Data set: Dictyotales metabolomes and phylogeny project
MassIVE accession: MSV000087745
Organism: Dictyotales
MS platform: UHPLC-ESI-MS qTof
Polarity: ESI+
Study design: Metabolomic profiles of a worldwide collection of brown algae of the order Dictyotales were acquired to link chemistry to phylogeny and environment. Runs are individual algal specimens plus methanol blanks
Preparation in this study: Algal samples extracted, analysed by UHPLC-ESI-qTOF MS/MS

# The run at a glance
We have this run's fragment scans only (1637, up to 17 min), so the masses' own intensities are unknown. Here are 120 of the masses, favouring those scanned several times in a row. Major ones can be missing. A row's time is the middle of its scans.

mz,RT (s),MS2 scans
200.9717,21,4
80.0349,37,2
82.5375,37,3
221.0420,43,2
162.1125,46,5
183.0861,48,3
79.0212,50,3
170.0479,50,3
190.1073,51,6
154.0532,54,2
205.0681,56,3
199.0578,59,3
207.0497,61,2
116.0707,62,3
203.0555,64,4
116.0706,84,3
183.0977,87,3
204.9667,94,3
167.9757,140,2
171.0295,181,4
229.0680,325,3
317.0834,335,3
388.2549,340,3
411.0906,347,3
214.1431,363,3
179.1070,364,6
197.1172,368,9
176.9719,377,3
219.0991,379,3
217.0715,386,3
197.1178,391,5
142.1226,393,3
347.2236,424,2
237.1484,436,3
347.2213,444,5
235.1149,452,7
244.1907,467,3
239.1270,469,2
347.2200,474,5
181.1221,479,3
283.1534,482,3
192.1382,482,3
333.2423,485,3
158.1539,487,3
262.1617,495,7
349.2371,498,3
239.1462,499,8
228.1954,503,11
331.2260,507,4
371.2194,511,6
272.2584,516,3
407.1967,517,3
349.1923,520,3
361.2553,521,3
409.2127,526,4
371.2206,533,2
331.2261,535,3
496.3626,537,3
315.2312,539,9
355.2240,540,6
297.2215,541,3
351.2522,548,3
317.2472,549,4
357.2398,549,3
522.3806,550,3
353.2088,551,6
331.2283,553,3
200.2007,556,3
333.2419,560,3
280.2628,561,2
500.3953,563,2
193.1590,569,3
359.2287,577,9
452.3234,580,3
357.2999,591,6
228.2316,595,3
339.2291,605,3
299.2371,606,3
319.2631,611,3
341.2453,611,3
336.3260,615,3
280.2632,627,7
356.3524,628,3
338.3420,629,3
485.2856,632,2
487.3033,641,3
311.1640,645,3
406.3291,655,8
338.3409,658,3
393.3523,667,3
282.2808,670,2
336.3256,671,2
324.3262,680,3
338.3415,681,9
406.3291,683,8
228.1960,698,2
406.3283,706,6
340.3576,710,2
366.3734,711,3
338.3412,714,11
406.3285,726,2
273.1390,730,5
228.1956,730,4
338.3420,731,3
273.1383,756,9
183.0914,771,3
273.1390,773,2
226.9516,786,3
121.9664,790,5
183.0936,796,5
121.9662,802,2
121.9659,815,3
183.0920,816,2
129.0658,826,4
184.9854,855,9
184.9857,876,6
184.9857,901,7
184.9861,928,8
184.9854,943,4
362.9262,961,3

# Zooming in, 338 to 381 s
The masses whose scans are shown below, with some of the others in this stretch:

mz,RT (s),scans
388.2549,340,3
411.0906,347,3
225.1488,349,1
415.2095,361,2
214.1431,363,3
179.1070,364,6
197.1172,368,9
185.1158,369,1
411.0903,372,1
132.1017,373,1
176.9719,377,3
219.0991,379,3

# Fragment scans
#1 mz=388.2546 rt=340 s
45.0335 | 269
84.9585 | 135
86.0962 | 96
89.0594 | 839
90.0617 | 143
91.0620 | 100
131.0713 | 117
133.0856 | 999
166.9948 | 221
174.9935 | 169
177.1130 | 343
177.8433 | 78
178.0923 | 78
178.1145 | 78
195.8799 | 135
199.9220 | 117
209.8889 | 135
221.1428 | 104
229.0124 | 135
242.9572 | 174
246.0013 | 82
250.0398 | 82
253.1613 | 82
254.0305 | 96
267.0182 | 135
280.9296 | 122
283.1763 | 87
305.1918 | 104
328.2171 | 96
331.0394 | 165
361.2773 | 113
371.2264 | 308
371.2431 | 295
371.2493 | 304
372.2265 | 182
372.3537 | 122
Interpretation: Likely Octaethylene glycol, OCCOCCOCCOCCOCCOCCOCCOCCO or a close isomer (C16H34O9, [M+NH4]+).

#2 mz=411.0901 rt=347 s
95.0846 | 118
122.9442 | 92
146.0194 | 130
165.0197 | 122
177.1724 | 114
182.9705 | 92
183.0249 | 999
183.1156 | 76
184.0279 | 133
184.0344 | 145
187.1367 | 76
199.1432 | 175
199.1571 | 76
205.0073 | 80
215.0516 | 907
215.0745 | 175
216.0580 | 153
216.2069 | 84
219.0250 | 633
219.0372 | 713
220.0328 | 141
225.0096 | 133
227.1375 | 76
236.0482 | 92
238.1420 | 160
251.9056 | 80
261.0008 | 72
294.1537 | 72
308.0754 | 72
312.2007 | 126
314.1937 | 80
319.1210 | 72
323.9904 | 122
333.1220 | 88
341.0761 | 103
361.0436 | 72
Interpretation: Small ions: 95.0846 C7H11+. Tentative formulas, best first: C12H20N4O10P+, score 0.30.

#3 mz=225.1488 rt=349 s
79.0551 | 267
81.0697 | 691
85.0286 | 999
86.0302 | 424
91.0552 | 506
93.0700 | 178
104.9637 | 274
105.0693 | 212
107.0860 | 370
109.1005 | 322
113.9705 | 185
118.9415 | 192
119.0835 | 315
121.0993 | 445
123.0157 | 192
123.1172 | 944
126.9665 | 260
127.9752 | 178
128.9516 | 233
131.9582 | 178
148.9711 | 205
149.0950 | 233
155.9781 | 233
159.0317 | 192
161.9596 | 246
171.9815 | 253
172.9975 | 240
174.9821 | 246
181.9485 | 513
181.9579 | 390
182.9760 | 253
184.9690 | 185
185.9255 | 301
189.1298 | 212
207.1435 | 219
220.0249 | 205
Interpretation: Composition C13H21O3+; not identified further. Some main peaks are unassigned, so the spectrum may be mixed.

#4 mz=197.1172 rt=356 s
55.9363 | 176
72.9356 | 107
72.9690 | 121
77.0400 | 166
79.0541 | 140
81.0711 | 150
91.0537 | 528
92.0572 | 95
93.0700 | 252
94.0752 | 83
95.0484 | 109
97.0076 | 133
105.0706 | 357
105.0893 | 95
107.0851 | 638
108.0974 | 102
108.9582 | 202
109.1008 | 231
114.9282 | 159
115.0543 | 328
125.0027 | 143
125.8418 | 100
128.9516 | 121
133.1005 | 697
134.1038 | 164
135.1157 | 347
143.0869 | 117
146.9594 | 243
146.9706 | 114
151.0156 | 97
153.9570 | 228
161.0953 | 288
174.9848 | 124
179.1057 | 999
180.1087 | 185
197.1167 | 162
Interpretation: Ion C11H17O3+, likely [M+H]+ of C11H16O3; structure open. Confidence 0.95.
Possible structures for C11H16O3 [M+H]+ (probability): Loliolide, CC1(C)CC(O)CC2(C)OC(=O)C=C12 (0.47); 2-hydroxy-8-methyl-10-oxatricyclo[5.4.0.04,8]undecan-9-one, CC12C(=O)OCC3C(O)CC1CCC32 (0.08); 8-hydroxy-5,5-dimethyl-4-oxatricyclo[5.2.1.02,6]decan-3-one, CC1(C)OC(=O)C2C3CC(O)C(C3)C21 (0.06); CC(C)(O)C1C2CC3OC(=O)C1C3C2 (0.03); something else (0.36)
Fragment ions: 197.1167 C11H17O3+ (precursor); 179.1057 C11H15O2+ (H2O lost); 161.0953 C11H13O+ (2 H2O lost); 133.1005 C10H13+ (CH2O2 + H2O lost); 115.0543 C9H7+; 109.1008 C8H13+ (C3H4O3 lost); 107.0851 C8H11+ (C3H6O3 lost); 105.0706 C8H9+ (C3H8O3 lost); 95.0484 C6H7O+; 93.0700 C7H9+; 91.0537 C7H7+; 79.0541 C6H7+

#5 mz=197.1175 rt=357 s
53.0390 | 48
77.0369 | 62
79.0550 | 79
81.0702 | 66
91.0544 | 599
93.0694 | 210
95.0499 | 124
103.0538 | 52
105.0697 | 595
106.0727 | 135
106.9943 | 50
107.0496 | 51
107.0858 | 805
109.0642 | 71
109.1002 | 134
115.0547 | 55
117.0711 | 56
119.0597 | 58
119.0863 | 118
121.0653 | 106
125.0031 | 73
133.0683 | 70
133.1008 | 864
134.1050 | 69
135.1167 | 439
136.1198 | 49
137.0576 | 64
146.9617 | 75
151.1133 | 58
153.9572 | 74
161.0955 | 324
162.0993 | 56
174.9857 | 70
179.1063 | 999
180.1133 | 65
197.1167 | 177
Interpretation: Loliolide, C11H16O3, [M+H]+, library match (level 2). SMILES CC1(C)CC(O)CC2(C)OC(=O)C=C12 No standard was run, so an isomer is possible.
Fragment ions: 197.1167 C11H17O3+ (precursor); 179.1063 C11H15O2+ (H2O lost); 161.0955 C11H13O+ (2 H2O lost); 135.1167 C10H15+ (CH2O3 lost); 133.1008 C10H13+ (CH2O2 + H2O lost); 121.0653 C8H9O+ (C3H8O2 lost); 119.0863 C9H11+ (C2H6O3 lost); 115.0547 C9H7+; 109.0642 C7H9O+ (C4H8O2 lost); 107.0858 C8H11+ (C3H6O3 lost); 107.0496 C7H7O+ (C4H10O2 lost); 105.0697 C8H9+ (C3H8O3 lost); 103.0538 C8H7+; 95.0499 C6H7O+; 93.0694 C7H9+; 91.0544 C7H7+; 81.0702 C6H9+; 79.0550 C6H7+

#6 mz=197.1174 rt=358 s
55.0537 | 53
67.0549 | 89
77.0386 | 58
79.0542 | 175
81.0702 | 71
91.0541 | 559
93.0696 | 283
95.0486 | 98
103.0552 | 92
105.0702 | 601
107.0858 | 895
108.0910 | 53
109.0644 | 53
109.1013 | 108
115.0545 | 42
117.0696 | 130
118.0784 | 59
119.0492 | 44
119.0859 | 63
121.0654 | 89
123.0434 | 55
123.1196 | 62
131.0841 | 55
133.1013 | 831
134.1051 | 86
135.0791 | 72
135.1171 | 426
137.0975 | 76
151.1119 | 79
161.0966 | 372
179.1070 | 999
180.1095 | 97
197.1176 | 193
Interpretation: Level 2: Loliolide | C11H16O3 | [M+H]+ | C1C(O)CC(C)(C)C2=CC(=O)OC12C.
Fragment ions: 197.1176 C11H17O3+ (precursor); 179.1070 C11H15O2+ (H2O lost); 161.0966 C11H13O+ (2 H2O lost); 151.1119 C10H15O+ (CH2O2 lost); 135.1171 C10H15+ (CH2O3 lost); 133.1013 C10H13+ (CH2O2 + H2O lost); 123.0434 C7H7O2+ (C4H10O lost); 121.0654 C8H9O+ (C3H8O2 lost); 119.0859 C9H11+ (C2H6O3 lost); 117.0696 C9H9+; 115.0545 C9H7+; 109.1013 C8H13+ (C3H4O3 lost); 109.0644 C7H9O+ (C4H8O2 lost); 107.0858 C8H11+ (C3H6O3 lost); 105.0702 C8H9+ (C3H8O3 lost); 103.0552 C8H7+; 95.0486 C6H7O+; 93.0696 C7H9+; 91.0541 C7H7+; 81.0702 C6H9+; 79.0542 C6H7+; 77.0386 C6H5+

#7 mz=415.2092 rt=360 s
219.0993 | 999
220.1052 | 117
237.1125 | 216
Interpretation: Composition C22H32NaO6+; not identified further. Confidence 0.98. Likely class: Pyrans.
Fragment ions: 237.1125 C13H17O4+; 219.0993 C11H16NaO3+

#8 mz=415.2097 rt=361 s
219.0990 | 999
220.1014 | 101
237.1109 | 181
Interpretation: Composition C22H32NaO6+; not identified further. Confidence 0.98. Likely class: Pyrans.
Fragment ions: 219.0990 C11H16NaO3+

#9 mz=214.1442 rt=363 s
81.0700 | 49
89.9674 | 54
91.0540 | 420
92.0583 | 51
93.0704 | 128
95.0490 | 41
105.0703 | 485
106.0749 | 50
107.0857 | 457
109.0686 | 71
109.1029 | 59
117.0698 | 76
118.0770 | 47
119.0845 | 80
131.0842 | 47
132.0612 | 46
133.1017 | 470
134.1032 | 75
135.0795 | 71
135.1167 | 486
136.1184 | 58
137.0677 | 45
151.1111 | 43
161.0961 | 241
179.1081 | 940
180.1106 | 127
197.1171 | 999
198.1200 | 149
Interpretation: Ion C11H20NO3+, likely [M+NH4]+ of C11H16O3; structure open. Confidence 0.98.
Possible structures for C11H16O3 [M+NH4]+ (probability): Loliolide, CC1(C)CC(O)CC2(C)OC(=O)C=C12 (0.49); 8-hydroxy-5,5-dimethyl-4-oxatricyclo[5.2.1.02,6]decan-3-one, CC1(C)OC(=O)C2C3CC(O)C(C3)C21 (0.12); something else (0.39)
Fragment ions: 197.1171 C11H17O3+ (NH3 lost); 161.0961 C11H13O+ (2 H2O + NH3 lost); 151.1111 C10H15O+ (CH5NO2 lost); 135.1167 C10H15+ (CH5NO3 lost); 135.0795 C9H11O+; 133.1017 C10H13+; 119.0845 C9H11+; 117.0698 C9H9+; 107.0857 C8H11+; 105.0703 C8H9+; 95.0490 C6H7O+; 93.0704 C7H9+; 91.0540 C7H7+; 81.0700 C6H9+

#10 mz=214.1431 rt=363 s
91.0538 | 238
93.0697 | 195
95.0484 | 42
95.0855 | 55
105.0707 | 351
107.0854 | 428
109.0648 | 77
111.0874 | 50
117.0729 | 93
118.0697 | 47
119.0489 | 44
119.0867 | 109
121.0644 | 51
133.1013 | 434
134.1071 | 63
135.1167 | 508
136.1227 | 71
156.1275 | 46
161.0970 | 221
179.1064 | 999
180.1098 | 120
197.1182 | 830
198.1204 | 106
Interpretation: Ion C11H20NO3+, likely [M+NH4]+ of C11H16O3; structure open. Confidence 0.98.
Possible structures for C11H16O3 [M+NH4]+ (probability): Loliolide, CC1(C)CC(O)CC2(C)OC(=O)C=C12 (0.48); 8-hydroxy-5,5-dimethyl-4-oxatricyclo[5.2.1.02,6]decan-3-one, CC1(C)OC(=O)C2C3CC(O)C(C3)C21 (0.12); something else (0.40)
Fragment ions: 197.1182 C11H17O3+ (NH3 lost); 179.1064 C11H15O2+ (H2O + NH3 lost); 161.0970 C11H13O+ (2 H2O + NH3 lost); 135.1167 C10H15+ (CH5NO3 lost); 133.1013 C10H13+; 121.0644 C8H9O+; 119.0489 C8H7O+; 109.0648 C7H9O+; 107.0854 C8H11+; 105.0707 C8H9+; 95.0855 C7H11+; 95.0484 C6H7O+; 93.0697 C7H9+; 91.0538 C7H7+

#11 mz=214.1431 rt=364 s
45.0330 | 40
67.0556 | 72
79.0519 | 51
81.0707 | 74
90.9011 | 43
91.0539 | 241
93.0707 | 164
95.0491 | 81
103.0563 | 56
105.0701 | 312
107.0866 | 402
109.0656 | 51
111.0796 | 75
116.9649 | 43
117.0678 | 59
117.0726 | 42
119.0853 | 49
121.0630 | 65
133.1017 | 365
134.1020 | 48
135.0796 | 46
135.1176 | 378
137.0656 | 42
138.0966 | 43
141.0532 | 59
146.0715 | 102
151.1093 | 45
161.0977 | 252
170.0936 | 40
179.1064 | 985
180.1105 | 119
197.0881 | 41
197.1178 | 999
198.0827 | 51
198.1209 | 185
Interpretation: Ion C11H20NO3+, likely [M+NH4]+ of C11H16O3; structure open. Confidence 0.97.
Possible structures for C11H16O3 [M+NH4]+ (probability): Loliolide, CC1(C)CC(O)CC2(C)OC(=O)C=C12 (0.48); 8-hydroxy-5,5-dimethyl-4-oxatricyclo[5.2.1.02,6]decan-3-one, CC1(C)OC(=O)C2C3CC(O)C(C3)C21 (0.12); something else (0.40)
Fragment ions: 197.1178 C11H17O3+ (NH3 lost); 179.1064 C11H15O2+ (H2O + NH3 lost); 135.1176 C10H15+ (CH5NO3 lost); 135.0796 C9H11O+; 133.1017 C10H13+; 119.0853 C9H11+; 111.0796 C7H11O+; 109.0656 C7H9O+; 105.0701 C8H9+; 95.0491 C6H7O+; 93.0707 C7H9+; 91.0539 C7H7+; 81.0707 C6H9+; 45.0330 C2H5O+

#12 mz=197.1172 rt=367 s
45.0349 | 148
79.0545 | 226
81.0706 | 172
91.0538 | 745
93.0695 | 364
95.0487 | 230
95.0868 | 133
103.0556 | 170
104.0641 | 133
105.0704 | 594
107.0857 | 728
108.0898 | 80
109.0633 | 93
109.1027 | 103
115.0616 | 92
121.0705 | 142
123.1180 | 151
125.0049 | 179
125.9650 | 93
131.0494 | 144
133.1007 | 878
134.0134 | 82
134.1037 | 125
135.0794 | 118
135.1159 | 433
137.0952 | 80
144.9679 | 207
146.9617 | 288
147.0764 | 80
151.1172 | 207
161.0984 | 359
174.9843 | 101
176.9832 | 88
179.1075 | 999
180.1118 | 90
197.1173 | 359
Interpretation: Composition C11H17O3+; not identified further. Confidence 1.00.
Fragment ions: 197.1173 C11H17O3+ (precursor); 179.1075 C11H15O2+ (H2O lost); 137.0952 C9H13O+ (C2H4O2 lost); 135.1159 C10H15+ (CH2O3 lost); 135.0794 C9H11O+ (C2H6O2 lost); 133.1007 C10H13+ (CH2O2 + H2O lost); 131.0494 C9H7O+; 107.0857 C8H11+ (C3H6O3 lost); 105.0704 C8H9+ (C3H8O3 lost); 95.0487 C6H7O+; 93.0695 C7H9+; 91.0538 C7H7+; 81.0706 C6H9+; 79.0545 C6H7+

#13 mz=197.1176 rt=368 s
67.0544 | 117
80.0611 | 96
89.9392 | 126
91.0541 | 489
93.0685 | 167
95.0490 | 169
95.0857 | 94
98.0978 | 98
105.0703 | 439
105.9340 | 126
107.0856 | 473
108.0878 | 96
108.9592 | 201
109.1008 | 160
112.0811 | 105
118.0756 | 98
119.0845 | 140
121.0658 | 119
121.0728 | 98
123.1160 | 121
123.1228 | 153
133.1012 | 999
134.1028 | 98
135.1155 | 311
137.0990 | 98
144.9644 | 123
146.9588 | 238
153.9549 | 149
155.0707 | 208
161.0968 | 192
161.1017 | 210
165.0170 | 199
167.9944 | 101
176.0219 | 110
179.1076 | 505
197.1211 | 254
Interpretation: Ion C11H17O3+, likely [M+H]+ of C11H16O3; structure open. Confidence 0.94.
Possible structures for C11H16O3 [M+H]+ (probability): Loliolide, CC1(C)CC(O)CC2(C)OC(=O)C=C12 (0.47); 2-hydroxy-8-methyl-10-oxatricyclo[5.4.0.04,8]undecan-9-one, CC12C(=O)OCC3C(O)CC1CCC32 (0.08); 8-hydroxy-5,5-dimethyl-4-oxatricyclo[5.2.1.02,6]decan-3-one, CC1(C)OC(=O)C2C3CC(O)C(C3)C21 (0.06); CC(C)(O)C1C2CC3OC(=O)C1C3C2 (0.03); something else (0.36)
Fragment ions: 179.1076 C11H15O2+ (H2O lost); 161.0968 C11H13O+ (2 H2O lost); 155.0707 C8H11O3+ (C3H6 lost); 133.1012 C10H13+ (CH2O2 + H2O lost); 123.1160 C9H15+ (C2H2O3 lost); 119.0845 C9H11+ (C2H6O3 lost); 109.1008 C8H13+ (C3H4O3 lost); 107.0856 C8H11+ (C3H6O3 lost); 105.0703 C8H9+ (C3H8O3 lost); 95.0857 C7H11+; 95.0490 C6H7O+; 91.0541 C7H7+; 67.0544 C5H7+

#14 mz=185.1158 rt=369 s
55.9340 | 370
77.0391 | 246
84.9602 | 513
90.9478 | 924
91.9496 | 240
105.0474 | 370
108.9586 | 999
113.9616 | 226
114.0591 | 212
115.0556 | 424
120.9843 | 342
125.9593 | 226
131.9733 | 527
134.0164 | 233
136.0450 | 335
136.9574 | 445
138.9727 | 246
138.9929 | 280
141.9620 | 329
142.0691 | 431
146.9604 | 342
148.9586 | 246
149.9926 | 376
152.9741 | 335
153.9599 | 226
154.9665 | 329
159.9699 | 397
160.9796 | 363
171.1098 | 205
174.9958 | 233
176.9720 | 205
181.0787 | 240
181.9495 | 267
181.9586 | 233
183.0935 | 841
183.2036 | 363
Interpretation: No annotation.

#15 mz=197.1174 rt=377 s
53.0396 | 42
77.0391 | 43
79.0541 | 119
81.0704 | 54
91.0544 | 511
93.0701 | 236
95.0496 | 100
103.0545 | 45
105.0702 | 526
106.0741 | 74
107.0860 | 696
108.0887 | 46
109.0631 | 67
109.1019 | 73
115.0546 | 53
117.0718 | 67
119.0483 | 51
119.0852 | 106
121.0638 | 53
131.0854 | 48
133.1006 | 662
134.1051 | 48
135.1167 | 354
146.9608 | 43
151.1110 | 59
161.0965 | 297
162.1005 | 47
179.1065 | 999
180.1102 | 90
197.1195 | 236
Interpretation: Level 2: Loliolide | C11H16O3 | [M+H]+ | CC1(C)CC(O)CC2(C)OC(=O)C=C12.
Fragment ions: 197.1195 C11H17O3+ (precursor); 179.1065 C11H15O2+ (H2O lost); 161.0965 C11H13O+ (2 H2O lost); 151.1110 C10H15O+ (CH2O2 lost); 135.1167 C10H15+ (CH2O3 lost); 133.1006 C10H13+ (CH2O2 + H2O lost); 131.0854 C10H11+; 121.0638 C8H9O+ (C3H8O2 lost); 119.0852 C9H11+ (C2H6O3 lost); 115.0546 C9H7+; 109.1019 C8H13+ (C3H4O3 lost); 107.0860 C8H11+ (C3H6O3 lost); 105.0702 C8H9+ (C3H8O3 lost); 103.0545 C8H7+; 95.0496 C6H7O+; 93.0701 C7H9+; 91.0544 C7H7+; 81.0704 C6H9+; 79.0541 C6H7+; 77.0391 C6H5+

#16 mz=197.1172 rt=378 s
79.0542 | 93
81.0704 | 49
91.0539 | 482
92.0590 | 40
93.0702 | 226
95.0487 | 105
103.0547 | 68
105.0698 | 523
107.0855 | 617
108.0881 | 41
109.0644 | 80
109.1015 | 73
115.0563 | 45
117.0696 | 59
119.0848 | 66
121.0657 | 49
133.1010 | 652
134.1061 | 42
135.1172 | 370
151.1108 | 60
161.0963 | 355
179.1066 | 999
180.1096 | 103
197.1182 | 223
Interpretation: [M+H]+ of Loliolide (C11H16O3); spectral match. CC1(C)CC(O)CC2(C)OC(=O)C=C12 Regioisomers cannot be ruled out by MS2.
Fragment ions: 197.1182 C11H17O3+ (precursor); 179.1066 C11H15O2+ (H2O lost); 161.0963 C11H13O+ (2 H2O lost); 151.1108 C10H15O+ (CH2O2 lost); 135.1172 C10H15+ (CH2O3 lost); 133.1010 C10H13+ (CH2O2 + H2O lost); 121.0657 C8H9O+ (C3H8O2 lost); 119.0848 C9H11+ (C2H6O3 lost); 117.0696 C9H9+; 109.1015 C8H13+ (C3H4O3 lost); 109.0644 C7H9O+ (C4H8O2 lost); 107.0855 C8H11+ (C3H6O3 lost); 105.0698 C8H9+ (C3H8O3 lost); 103.0547 C8H7+; 95.0487 C6H7O+; 93.0702 C7H9+; 91.0539 C7H7+; 81.0704 C6H9+; 79.0542 C6H7+

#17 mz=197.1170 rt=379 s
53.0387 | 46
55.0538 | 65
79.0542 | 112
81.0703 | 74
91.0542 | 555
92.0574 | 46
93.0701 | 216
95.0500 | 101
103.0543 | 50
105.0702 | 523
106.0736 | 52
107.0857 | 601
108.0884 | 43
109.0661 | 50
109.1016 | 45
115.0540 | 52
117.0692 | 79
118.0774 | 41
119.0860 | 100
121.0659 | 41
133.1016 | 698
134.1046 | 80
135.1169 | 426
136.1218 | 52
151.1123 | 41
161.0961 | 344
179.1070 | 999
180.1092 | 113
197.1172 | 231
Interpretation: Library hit: Loliolide; C11H16O3; [M+H]+; CC1(C)CC(O)CC2(C)OC(=O)C=C12.
Fragment ions: 197.1172 C11H17O3+ (precursor); 179.1070 C11H15O2+ (H2O lost); 161.0961 C11H13O+ (2 H2O lost); 151.1123 C10H15O+ (CH2O2 lost); 135.1169 C10H15+ (CH2O3 lost); 133.1016 C10H13+ (CH2O2 + H2O lost); 119.0860 C9H11+ (C2H6O3 lost); 117.0692 C9H9+; 115.0540 C9H7+; 109.1016 C8H13+ (C3H4O3 lost); 107.0857 C8H11+ (C3H6O3 lost); 105.0702 C8H9+ (C3H8O3 lost); 103.0543 C8H7+; 95.0500 C6H7O+; 93.0701 C7H9+; 91.0542 C7H7+; 81.0703 C6H9+; 79.0542 C6H7+

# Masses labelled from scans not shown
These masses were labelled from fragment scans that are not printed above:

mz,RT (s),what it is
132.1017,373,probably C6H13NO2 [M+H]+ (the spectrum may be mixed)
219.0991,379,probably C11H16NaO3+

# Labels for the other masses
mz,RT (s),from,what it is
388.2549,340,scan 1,"likely Octaethylene glycol or an isomer, C16H34O9 [M+NH4]+, usually a lab contaminant"
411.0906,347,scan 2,unassigned
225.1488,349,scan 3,probably C13H21O3+ (the spectrum may be mixed)
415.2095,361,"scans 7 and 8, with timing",probably [2M+Na]+ of the molecule that gives 214.1431 (C11H16O3)
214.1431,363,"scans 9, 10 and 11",probably C11H16O3 [M+NH4]+
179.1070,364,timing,probably [M+H-H2O]+ of the molecule that gives 197.1172 (putatively Loliolide)
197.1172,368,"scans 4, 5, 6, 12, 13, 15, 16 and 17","putatively Loliolide, C11H16O3 [M+H]+"
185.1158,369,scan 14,unassigned
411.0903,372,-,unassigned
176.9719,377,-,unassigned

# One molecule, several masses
- At 363 s, 2 masses probably come from one molecule, C11H16O3: 214.1431 [M+NH4]+ and 415.2095 [2M+Na]+.
- At 368 s, 2 masses probably come from one molecule, putatively Loliolide (C11H16O3): 197.1172 [M+H]+ and 179.1070 [M+H-H2O]+.